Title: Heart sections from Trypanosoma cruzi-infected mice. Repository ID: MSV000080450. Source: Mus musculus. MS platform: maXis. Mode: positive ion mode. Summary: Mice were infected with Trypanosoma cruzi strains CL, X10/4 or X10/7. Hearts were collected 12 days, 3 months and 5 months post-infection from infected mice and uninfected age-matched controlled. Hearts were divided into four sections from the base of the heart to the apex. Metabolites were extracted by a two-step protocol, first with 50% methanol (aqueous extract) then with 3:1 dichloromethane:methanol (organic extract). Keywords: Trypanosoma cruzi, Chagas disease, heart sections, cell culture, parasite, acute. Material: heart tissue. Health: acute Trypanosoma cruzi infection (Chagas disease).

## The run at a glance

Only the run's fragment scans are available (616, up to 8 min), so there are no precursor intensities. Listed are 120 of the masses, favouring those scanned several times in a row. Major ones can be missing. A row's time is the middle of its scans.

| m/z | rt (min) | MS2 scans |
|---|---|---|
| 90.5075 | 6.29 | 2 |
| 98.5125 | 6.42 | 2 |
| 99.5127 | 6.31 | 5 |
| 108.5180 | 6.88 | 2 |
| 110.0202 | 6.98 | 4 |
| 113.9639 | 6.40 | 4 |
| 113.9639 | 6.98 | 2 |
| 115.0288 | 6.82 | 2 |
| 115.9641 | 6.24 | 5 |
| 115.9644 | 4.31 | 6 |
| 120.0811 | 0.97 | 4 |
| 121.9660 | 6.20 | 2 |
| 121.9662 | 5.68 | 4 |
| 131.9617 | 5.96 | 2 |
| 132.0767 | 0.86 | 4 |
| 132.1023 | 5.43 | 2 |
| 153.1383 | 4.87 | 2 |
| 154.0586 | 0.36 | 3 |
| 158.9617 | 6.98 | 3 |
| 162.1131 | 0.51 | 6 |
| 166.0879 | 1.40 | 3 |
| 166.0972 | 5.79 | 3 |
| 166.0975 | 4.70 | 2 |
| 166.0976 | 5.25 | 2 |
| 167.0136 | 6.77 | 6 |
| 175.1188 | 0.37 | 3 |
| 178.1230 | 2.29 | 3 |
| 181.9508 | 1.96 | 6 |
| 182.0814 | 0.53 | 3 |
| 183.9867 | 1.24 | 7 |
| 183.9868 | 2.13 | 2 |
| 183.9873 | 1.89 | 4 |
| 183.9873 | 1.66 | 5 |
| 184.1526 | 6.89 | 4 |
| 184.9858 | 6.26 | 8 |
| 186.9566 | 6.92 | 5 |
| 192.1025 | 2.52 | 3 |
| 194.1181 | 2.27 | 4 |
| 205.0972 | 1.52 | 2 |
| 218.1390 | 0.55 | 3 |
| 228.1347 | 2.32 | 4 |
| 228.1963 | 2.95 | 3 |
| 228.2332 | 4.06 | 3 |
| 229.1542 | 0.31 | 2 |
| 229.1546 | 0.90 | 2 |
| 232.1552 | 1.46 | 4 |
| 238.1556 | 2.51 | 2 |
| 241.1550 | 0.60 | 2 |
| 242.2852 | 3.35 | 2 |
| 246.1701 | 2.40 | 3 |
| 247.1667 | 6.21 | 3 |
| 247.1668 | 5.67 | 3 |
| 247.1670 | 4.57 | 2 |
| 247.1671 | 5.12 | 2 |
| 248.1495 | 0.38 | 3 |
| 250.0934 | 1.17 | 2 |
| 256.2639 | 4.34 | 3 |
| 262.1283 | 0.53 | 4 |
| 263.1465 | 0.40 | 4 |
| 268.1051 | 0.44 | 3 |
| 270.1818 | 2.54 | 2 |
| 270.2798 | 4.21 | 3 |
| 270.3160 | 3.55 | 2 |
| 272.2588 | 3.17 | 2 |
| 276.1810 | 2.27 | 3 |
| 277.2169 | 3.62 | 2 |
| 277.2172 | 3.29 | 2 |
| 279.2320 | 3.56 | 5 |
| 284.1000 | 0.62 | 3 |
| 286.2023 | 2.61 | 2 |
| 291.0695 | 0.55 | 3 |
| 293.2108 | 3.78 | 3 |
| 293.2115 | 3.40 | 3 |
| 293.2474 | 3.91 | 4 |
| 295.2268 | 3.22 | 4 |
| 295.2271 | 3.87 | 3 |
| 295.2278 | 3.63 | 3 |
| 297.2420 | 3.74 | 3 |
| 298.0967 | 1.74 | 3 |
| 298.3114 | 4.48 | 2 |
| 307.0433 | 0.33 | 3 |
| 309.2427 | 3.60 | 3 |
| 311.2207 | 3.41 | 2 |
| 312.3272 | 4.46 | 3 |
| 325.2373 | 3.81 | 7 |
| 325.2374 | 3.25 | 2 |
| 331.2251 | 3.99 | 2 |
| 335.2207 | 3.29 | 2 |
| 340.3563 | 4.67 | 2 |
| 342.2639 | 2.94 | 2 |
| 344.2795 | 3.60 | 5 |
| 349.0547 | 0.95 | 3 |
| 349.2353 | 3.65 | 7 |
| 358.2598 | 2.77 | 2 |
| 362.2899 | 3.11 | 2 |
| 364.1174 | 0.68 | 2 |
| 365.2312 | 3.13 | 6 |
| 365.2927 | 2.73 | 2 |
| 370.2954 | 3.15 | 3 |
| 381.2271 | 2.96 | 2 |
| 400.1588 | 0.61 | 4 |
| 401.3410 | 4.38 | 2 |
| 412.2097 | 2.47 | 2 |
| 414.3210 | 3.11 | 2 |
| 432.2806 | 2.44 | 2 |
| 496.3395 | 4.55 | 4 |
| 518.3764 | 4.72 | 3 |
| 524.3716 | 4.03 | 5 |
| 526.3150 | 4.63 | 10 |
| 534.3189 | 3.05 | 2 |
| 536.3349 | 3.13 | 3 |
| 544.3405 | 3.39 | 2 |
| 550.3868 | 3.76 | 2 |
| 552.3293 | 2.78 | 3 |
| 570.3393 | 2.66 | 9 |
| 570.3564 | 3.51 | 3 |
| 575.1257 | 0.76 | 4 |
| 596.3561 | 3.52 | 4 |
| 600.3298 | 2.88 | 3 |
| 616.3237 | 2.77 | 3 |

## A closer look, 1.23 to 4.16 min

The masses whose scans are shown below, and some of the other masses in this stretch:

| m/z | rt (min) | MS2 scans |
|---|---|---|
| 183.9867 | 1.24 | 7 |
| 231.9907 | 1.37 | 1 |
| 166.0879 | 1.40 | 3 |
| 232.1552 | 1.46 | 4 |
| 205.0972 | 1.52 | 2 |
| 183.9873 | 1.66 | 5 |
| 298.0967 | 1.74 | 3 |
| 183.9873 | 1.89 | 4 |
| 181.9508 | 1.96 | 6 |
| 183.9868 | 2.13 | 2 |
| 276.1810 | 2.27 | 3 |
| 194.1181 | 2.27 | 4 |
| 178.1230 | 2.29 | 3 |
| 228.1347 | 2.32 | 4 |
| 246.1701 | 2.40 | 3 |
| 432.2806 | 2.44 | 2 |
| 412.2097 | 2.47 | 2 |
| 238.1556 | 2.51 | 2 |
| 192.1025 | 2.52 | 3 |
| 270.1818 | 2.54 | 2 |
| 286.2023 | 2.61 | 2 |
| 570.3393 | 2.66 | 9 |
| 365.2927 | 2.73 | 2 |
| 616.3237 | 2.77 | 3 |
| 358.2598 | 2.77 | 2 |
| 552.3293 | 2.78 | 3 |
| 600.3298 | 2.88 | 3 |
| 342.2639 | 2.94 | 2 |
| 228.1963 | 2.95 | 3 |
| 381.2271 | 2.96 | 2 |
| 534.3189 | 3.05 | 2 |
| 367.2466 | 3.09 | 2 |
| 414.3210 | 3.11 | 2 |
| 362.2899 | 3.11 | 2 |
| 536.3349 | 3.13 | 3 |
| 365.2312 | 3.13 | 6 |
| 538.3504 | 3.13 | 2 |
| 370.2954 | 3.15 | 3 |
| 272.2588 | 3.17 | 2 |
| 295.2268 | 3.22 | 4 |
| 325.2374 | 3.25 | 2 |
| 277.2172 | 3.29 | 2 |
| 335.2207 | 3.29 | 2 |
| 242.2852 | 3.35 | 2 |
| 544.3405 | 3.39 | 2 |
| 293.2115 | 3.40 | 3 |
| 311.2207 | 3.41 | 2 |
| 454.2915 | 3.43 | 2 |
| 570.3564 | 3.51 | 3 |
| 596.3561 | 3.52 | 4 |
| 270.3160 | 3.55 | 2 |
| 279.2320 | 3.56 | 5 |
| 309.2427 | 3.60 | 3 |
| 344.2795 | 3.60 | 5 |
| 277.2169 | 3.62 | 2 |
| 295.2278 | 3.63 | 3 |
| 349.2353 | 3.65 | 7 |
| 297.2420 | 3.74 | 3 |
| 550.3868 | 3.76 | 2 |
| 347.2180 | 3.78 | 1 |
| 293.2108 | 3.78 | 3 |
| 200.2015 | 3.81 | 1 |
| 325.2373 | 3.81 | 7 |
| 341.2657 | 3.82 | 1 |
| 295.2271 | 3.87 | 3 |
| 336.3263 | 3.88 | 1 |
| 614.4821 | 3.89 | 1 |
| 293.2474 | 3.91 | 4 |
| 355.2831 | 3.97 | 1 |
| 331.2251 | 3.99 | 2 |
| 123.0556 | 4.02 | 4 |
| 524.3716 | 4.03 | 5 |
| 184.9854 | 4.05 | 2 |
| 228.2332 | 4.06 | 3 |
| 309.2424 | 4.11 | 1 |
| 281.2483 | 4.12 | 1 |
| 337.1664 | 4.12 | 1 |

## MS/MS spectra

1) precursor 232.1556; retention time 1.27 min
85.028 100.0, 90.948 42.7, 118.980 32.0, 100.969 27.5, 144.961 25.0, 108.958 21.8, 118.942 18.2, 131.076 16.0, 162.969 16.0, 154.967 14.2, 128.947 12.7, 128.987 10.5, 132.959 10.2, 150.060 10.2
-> Tentative composition C11H22NO4+. This scan alone may not settle the call. Some main peaks are unassigned, so the spectrum may be mixed.

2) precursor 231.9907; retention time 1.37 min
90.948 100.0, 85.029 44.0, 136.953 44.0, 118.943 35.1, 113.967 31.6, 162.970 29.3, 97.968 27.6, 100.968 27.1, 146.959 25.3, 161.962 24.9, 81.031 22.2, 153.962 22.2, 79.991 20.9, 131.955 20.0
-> Reads as inorganic or metal-containing ion. This scan alone may not settle the call.

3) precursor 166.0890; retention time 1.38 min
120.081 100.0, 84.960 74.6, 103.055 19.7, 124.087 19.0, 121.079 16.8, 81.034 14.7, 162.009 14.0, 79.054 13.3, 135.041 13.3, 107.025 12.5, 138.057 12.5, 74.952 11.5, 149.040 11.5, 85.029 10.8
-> Losses from the precursor: C2H4 to 138.057. By mass alone: 85.029 C4H5O2+. No formula scored well. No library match.

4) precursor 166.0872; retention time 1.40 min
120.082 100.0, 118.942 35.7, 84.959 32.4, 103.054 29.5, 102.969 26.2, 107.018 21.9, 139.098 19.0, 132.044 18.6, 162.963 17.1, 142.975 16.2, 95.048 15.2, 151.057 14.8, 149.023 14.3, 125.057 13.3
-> Likely formula C9H11NO2 ([M+H]+, ion C9H12NO2+). Some main peaks are unassigned, so the spectrum may be mixed.

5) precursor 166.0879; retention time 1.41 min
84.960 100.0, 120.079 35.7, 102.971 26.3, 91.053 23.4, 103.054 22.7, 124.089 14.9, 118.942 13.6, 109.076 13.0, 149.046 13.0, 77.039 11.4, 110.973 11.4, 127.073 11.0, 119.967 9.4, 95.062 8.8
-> Tentative composition C9H12NO2+. This scan alone may not settle the call. Some main peaks are unassigned, so the spectrum may be mixed.

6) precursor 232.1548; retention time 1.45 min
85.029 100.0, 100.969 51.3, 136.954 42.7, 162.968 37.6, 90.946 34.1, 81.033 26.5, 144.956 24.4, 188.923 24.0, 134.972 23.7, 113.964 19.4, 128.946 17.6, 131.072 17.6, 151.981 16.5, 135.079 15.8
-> Tentative composition C11H22NO4+. Some main peaks are unassigned, so the spectrum may be mixed.

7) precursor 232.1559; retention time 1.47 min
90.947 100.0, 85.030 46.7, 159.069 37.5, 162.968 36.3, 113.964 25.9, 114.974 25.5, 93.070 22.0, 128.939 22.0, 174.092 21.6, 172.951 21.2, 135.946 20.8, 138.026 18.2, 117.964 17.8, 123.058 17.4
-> Tentative composition C11H22NO4+. This scan alone may not settle the call. Some main peaks are unassigned, so the spectrum may be mixed.

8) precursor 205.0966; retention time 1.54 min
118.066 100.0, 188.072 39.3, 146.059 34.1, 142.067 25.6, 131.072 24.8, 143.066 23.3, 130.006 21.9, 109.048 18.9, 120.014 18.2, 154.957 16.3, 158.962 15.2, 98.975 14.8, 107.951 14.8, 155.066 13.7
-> Likely formula C11H12N2O2 ([M+H]+, ion C11H13N2O2+).
Annotated peaks:
  118.066 C8H8N+
  146.059 C9H8NO+
  188.072 C11H10NO2+
Chance of each structure for C11H12N2O2 [M+H]+:
  Tryptophan, NC(Cc1c[nH]c2ccccc12)C(=O)O, p=18%
  not listed, p=82%

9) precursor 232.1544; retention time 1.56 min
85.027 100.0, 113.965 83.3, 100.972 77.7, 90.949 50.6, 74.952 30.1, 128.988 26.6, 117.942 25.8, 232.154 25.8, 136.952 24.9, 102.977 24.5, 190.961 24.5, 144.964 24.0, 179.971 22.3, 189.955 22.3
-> Tentative composition C11H22NO4+. Some main peaks are unassigned, so the spectrum may be mixed.

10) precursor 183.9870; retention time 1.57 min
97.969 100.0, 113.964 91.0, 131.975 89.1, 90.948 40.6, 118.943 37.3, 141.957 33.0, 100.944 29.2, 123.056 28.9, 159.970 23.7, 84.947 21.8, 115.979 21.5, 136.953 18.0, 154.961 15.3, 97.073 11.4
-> Reads as inorganic or metal-containing ion.

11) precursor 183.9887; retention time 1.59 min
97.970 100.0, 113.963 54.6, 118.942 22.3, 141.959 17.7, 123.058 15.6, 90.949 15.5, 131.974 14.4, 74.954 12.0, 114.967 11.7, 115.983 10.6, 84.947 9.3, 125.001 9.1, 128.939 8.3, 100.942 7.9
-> Reads as inorganic or metal-containing ion. This scan alone may not settle the call.

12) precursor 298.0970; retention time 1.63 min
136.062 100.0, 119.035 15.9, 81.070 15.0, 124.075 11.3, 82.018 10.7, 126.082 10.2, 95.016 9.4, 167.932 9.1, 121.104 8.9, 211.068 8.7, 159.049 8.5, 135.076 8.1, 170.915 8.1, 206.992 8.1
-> Likely formula C11H15N5O3S ([M+H]+, ion C11H16N5O3S+).
Annotated peaks:
  81.070 C6H9+
  95.016 C2H7O2S+
  119.035 C5H3N4+
  124.075 C7H10NO+
  135.076 C4H11N2O3+
  136.062 C5H6N5+
  159.049 C7H11O2S+
Chance of each structure for C11H15N5O3S [M+H]+:
  5'-methylthioadenosine, CSCC1OC(n2cnc3c(N)ncnc32)C(O)C1O, p=10%
  CSC1C(O)C(CO)OC1n1cnc2c(N)ncnc21, p=6%
  not listed, p=84%

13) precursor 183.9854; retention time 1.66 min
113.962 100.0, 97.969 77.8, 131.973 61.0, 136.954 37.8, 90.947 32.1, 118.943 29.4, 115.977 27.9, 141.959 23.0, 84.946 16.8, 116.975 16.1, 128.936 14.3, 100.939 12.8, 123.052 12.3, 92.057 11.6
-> Reads as inorganic or metal-containing ion.

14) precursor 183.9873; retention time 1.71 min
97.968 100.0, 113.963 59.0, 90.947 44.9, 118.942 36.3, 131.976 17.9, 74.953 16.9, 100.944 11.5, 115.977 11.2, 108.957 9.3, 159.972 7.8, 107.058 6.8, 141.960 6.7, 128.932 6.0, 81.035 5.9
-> Reads as inorganic or metal-containing ion.

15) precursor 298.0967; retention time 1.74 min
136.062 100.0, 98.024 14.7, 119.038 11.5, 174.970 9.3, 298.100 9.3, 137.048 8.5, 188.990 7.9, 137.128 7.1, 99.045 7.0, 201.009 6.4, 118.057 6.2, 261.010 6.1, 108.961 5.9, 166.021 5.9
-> Likely formula C11H15N5O3S ([M+H]+, ion C11H16N5O3S+).
Annotated peaks:
  98.024 C4H4NO2+
  99.045 C5H7O2+
  136.062 C5H6N5+
  201.009 C5H5N4O3S+
  298.100 C11H16N5O3S+ precursor
Chance of each structure for C11H15N5O3S [M+H]+:
  5'-methylthioadenosine, CSCC1OC(n2cnc3c(N)ncnc32)C(O)C1O, p=10%
  CSC1C(O)C(CO)OC1n1cnc2c(N)ncnc21, p=7%
  CC1(n2cnc3c(N)ncnc32)OC(CO)C(O)C1S, p=4%
  not listed, p=79%

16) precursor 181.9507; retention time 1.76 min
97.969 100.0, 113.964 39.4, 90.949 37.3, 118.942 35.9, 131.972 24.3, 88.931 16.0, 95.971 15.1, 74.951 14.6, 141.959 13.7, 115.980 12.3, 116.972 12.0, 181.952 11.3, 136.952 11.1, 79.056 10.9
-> Reads as inorganic or metal-containing ion. This scan alone may not settle the call.

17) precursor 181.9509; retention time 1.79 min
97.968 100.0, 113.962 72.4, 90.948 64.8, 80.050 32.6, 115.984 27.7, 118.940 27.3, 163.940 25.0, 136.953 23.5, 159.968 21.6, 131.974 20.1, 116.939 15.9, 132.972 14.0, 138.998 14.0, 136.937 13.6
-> Reads as inorganic or metal-containing ion. This scan alone may not settle the call.

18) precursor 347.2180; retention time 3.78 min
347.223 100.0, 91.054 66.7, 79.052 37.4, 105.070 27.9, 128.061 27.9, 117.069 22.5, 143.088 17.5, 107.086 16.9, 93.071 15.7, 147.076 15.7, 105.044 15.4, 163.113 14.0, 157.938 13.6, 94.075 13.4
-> Ion formula C21H31O4+; adduct and structure open. This scan alone may not settle the call.

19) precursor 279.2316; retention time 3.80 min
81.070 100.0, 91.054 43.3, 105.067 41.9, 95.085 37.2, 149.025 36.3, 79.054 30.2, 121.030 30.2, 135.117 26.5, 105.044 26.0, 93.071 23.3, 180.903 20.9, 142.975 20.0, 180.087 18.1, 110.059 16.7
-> Ion formula C18H31O2+; adduct and structure open. Some main peaks are unassigned, so the spectrum may be mixed.

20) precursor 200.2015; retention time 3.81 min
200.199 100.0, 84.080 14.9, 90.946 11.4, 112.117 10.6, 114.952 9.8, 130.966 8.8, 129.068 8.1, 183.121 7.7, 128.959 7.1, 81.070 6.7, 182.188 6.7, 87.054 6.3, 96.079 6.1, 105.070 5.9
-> Tentative composition C12H26NO+.

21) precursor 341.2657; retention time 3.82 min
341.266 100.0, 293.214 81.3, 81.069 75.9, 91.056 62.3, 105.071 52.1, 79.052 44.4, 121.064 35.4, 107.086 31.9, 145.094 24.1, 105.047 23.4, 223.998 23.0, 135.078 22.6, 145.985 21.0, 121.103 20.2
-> Tentative composition C20H37O4+. This ion alone may not settle the call.
Annotated peaks:
  81.069 C6H9+
  91.056 C7H7+
  105.071 C8H9+
  107.086 C8H11+
  121.064 C8H9O+
  121.103 C9H13+
  293.214 C18H29O3+
  341.266 C20H37O4+ precursor

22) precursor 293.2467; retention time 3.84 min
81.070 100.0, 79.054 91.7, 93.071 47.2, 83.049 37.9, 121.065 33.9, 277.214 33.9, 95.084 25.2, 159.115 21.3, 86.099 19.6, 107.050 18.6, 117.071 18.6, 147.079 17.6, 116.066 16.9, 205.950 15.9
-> Tentatively the lipid FA 19:3 (C19H32O2, [M+H]+).
Annotated peaks:
  79.054 C6H7+
  81.070 C6H9+
  83.049 C5H7O+
  93.071 C7H9+
  95.084 C7H11+
  107.050 C7H7O+
  117.071 C9H9+
  121.065 C8H9O+
  277.214 C18H29O2+

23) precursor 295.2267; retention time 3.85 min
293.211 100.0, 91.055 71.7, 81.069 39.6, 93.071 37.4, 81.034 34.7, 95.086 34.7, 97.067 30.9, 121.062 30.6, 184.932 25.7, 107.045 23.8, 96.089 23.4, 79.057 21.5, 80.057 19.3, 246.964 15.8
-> Tentative composition C18H31O3+.

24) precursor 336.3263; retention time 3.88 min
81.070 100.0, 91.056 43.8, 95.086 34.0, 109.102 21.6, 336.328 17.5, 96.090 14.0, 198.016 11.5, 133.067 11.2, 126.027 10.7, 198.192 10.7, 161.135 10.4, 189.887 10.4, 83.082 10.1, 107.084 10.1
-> Candidate ion formulas, none certain: C22H42NO+, score 0.57. If right, neutral C22H41NO, [M+H]+. Assuming C22H42NO+: fragments: 109.102 C8H13+, 95.086 C7H11+, 91.056 C7H7+, 81.070 C6H9+. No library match.

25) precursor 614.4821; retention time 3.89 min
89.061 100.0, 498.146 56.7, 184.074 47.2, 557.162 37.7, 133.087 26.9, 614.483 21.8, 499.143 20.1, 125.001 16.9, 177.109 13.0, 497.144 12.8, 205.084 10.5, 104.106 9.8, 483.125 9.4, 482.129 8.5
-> By mass alone: 104.106 C5H14NO+, 89.061 C4H9O2+. Possible markers: 89.061 (polyethylene glycol unit). No formula scored well. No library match.

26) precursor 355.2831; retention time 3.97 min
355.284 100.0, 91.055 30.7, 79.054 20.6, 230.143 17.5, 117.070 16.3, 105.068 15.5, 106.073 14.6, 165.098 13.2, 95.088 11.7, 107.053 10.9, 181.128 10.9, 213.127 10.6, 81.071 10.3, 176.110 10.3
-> By mass alone: 81.071 C6H9+. No formula scored well. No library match.

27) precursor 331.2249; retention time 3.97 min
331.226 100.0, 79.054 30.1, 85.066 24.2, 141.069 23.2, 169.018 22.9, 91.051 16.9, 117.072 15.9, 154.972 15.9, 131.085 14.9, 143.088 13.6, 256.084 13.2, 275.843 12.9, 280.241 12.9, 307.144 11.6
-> Tentative composition C21H31O3+. This scan alone may not settle the call. Some main peaks are unassigned, so the spectrum may be mixed.

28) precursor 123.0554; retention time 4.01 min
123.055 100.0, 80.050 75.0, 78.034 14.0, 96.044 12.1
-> Likely Nicotinamide, NC(=O)c1cccnc1 (C6H6N2O, [M+H]+). Likely class: Pyridines and derivatives.
Annotated peaks:
  78.034 C5H4N+
  80.050 C5H6N+
  96.044 C5H6NO+
  123.055 C6H7N2O+ precursor
Chance of each structure for C6H6N2O [M+H]+:
  Nicotinamide, NC(=O)c1cccnc1, p=90%
  not listed, p=10%

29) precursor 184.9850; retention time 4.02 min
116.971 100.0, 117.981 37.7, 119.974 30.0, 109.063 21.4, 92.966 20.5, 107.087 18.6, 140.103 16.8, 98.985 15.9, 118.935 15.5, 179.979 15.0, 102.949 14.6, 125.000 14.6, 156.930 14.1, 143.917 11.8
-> Reads as inorganic or metal-containing ion. This scan alone may not settle the call.

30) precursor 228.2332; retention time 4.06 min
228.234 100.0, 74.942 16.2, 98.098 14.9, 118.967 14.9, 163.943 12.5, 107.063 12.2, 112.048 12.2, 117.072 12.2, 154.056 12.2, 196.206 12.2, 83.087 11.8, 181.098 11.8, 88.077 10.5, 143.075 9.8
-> Tentative composition C14H30NO+. This scan alone may not settle the call.

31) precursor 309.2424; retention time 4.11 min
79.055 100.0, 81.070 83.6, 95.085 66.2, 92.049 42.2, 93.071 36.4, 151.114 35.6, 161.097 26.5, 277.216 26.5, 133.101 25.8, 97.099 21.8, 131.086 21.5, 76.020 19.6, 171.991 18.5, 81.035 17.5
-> Tentative composition C19H33O3+.
Annotated peaks:
  79.055 C6H7+
  81.035 C5H5O+
  81.070 C6H9+
  93.071 C7H9+
  95.085 C7H11+
  131.086 C10H11+
  133.101 C10H13+
  151.114 C10H15O+
  161.097 C11H13O+
  277.216 C18H29O2+

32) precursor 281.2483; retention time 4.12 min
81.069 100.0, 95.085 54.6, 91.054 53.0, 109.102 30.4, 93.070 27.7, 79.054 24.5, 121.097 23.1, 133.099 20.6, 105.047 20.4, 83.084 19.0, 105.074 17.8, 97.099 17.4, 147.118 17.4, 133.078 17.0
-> Tentatively the lipid FA 18:1;O (C18H34O3, [M+H-H2O]+).
Annotated peaks:
  79.054 C6H7+
  81.069 C6H9+
  83.084 C6H11+
  91.054 C7H7+
  93.070 C7H9+
  95.085 C7H11+
  109.102 C8H13+
  147.118 C11H15+

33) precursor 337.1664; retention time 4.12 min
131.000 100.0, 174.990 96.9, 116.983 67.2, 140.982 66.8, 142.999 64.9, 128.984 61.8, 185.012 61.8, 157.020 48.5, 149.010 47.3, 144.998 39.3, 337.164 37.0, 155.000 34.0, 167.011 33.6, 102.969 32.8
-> Reads as metal adduct ion. This scan alone may not settle the call.

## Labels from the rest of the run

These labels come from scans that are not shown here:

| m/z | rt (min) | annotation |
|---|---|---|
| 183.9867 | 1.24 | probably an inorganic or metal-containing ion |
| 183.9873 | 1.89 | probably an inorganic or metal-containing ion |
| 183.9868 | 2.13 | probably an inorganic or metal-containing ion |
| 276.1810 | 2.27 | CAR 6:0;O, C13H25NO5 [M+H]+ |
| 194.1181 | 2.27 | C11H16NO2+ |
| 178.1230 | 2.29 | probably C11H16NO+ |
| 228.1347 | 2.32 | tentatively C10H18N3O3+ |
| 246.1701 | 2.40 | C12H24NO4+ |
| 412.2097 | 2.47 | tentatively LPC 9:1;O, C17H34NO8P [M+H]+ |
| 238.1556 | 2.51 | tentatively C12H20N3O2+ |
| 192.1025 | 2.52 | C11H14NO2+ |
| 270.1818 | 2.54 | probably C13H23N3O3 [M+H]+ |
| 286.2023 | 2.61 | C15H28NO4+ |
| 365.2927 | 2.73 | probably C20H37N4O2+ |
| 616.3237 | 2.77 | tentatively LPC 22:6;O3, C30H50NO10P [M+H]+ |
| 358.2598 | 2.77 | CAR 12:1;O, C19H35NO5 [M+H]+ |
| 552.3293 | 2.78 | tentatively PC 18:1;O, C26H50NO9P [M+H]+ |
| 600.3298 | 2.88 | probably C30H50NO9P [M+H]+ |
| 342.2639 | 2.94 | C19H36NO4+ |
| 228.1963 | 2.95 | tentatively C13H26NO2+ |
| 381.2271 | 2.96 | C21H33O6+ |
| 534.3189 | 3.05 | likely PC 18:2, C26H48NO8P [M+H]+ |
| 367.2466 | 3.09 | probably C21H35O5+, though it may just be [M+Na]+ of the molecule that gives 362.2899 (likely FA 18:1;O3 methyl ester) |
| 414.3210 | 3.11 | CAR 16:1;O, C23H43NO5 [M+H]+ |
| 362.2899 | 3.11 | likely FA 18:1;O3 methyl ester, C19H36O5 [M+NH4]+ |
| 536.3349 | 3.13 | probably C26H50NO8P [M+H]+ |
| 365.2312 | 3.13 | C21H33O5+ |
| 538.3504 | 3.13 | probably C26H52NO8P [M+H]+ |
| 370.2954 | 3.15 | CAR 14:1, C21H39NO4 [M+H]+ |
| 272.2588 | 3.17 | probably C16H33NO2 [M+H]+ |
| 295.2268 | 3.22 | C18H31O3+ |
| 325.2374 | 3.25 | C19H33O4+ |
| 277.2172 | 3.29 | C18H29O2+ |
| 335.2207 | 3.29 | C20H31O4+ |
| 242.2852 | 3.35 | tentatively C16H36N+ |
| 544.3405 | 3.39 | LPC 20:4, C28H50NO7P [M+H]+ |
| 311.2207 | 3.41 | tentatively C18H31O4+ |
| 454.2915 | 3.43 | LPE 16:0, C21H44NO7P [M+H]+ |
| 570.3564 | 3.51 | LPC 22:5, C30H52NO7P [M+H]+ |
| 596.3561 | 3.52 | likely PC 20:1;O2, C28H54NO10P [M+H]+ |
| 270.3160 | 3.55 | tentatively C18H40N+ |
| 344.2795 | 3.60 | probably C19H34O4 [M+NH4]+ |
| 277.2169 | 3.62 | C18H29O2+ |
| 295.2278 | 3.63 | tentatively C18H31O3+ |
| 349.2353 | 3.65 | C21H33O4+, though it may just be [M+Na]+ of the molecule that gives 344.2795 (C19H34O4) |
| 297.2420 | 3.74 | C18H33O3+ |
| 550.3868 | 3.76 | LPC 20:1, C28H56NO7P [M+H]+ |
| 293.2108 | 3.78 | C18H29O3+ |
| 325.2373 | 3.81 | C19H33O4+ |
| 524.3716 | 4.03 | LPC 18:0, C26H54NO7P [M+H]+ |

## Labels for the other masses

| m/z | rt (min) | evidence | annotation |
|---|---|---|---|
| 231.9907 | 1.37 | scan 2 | probably an inorganic or metal-containing ion |
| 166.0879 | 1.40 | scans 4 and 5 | probably C9H11NO2 [M+H]+ (the spectrum may be mixed) |
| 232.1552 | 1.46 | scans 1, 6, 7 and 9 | tentatively C11H22NO4+ (the spectrum may be mixed) |
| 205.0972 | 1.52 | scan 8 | probably C11H12N2O2 [M+H]+ |
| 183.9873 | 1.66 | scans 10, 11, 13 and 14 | probably an inorganic or metal-containing ion |
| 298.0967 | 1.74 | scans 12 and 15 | probably C11H15N5O3S [M+H]+ |
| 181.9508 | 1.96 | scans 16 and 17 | probably an inorganic or metal-containing ion |
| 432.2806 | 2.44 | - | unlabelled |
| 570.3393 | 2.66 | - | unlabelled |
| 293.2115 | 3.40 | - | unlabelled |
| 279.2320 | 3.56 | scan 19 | probably C18H31O2+ (the spectrum may be mixed) |
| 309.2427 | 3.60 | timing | probably [M+H-H2O]+ of the molecule that gives 344.2795 (C19H34O4) |
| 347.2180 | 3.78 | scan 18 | probably C21H31O4+ |
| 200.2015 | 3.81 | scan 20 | tentatively C12H26NO+ |
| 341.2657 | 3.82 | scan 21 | tentatively C20H37O4+ |
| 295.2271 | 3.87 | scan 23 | tentatively C18H31O3+ |
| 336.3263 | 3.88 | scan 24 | unlabelled |
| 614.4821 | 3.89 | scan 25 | unlabelled |
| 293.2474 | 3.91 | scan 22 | tentatively FA 19:3, C19H32O2 [M+H]+ |
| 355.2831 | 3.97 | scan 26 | unlabelled |
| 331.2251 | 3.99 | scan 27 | tentatively C21H31O3+ (the spectrum may be mixed) |
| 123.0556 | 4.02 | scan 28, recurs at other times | likely Nicotinamide, C6H6N2O [M+H]+ (perhaps background, or a peak's tail) |
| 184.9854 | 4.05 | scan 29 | probably an inorganic or metal-containing ion |
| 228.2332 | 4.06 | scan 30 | tentatively C14H30NO+ |
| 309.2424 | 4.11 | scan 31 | tentatively C19H33O3+ |
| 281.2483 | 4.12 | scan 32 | tentatively FA 18:1;O, C18H34O3 [M+H-H2O]+ |
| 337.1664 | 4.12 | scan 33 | probably a metal adduct ion |

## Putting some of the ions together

- At 3.60 min, 2 masses probably come from one molecule, C19H34O4: 344.2795 [M+NH4]+ and 309.2427 [M+H-H2O]+.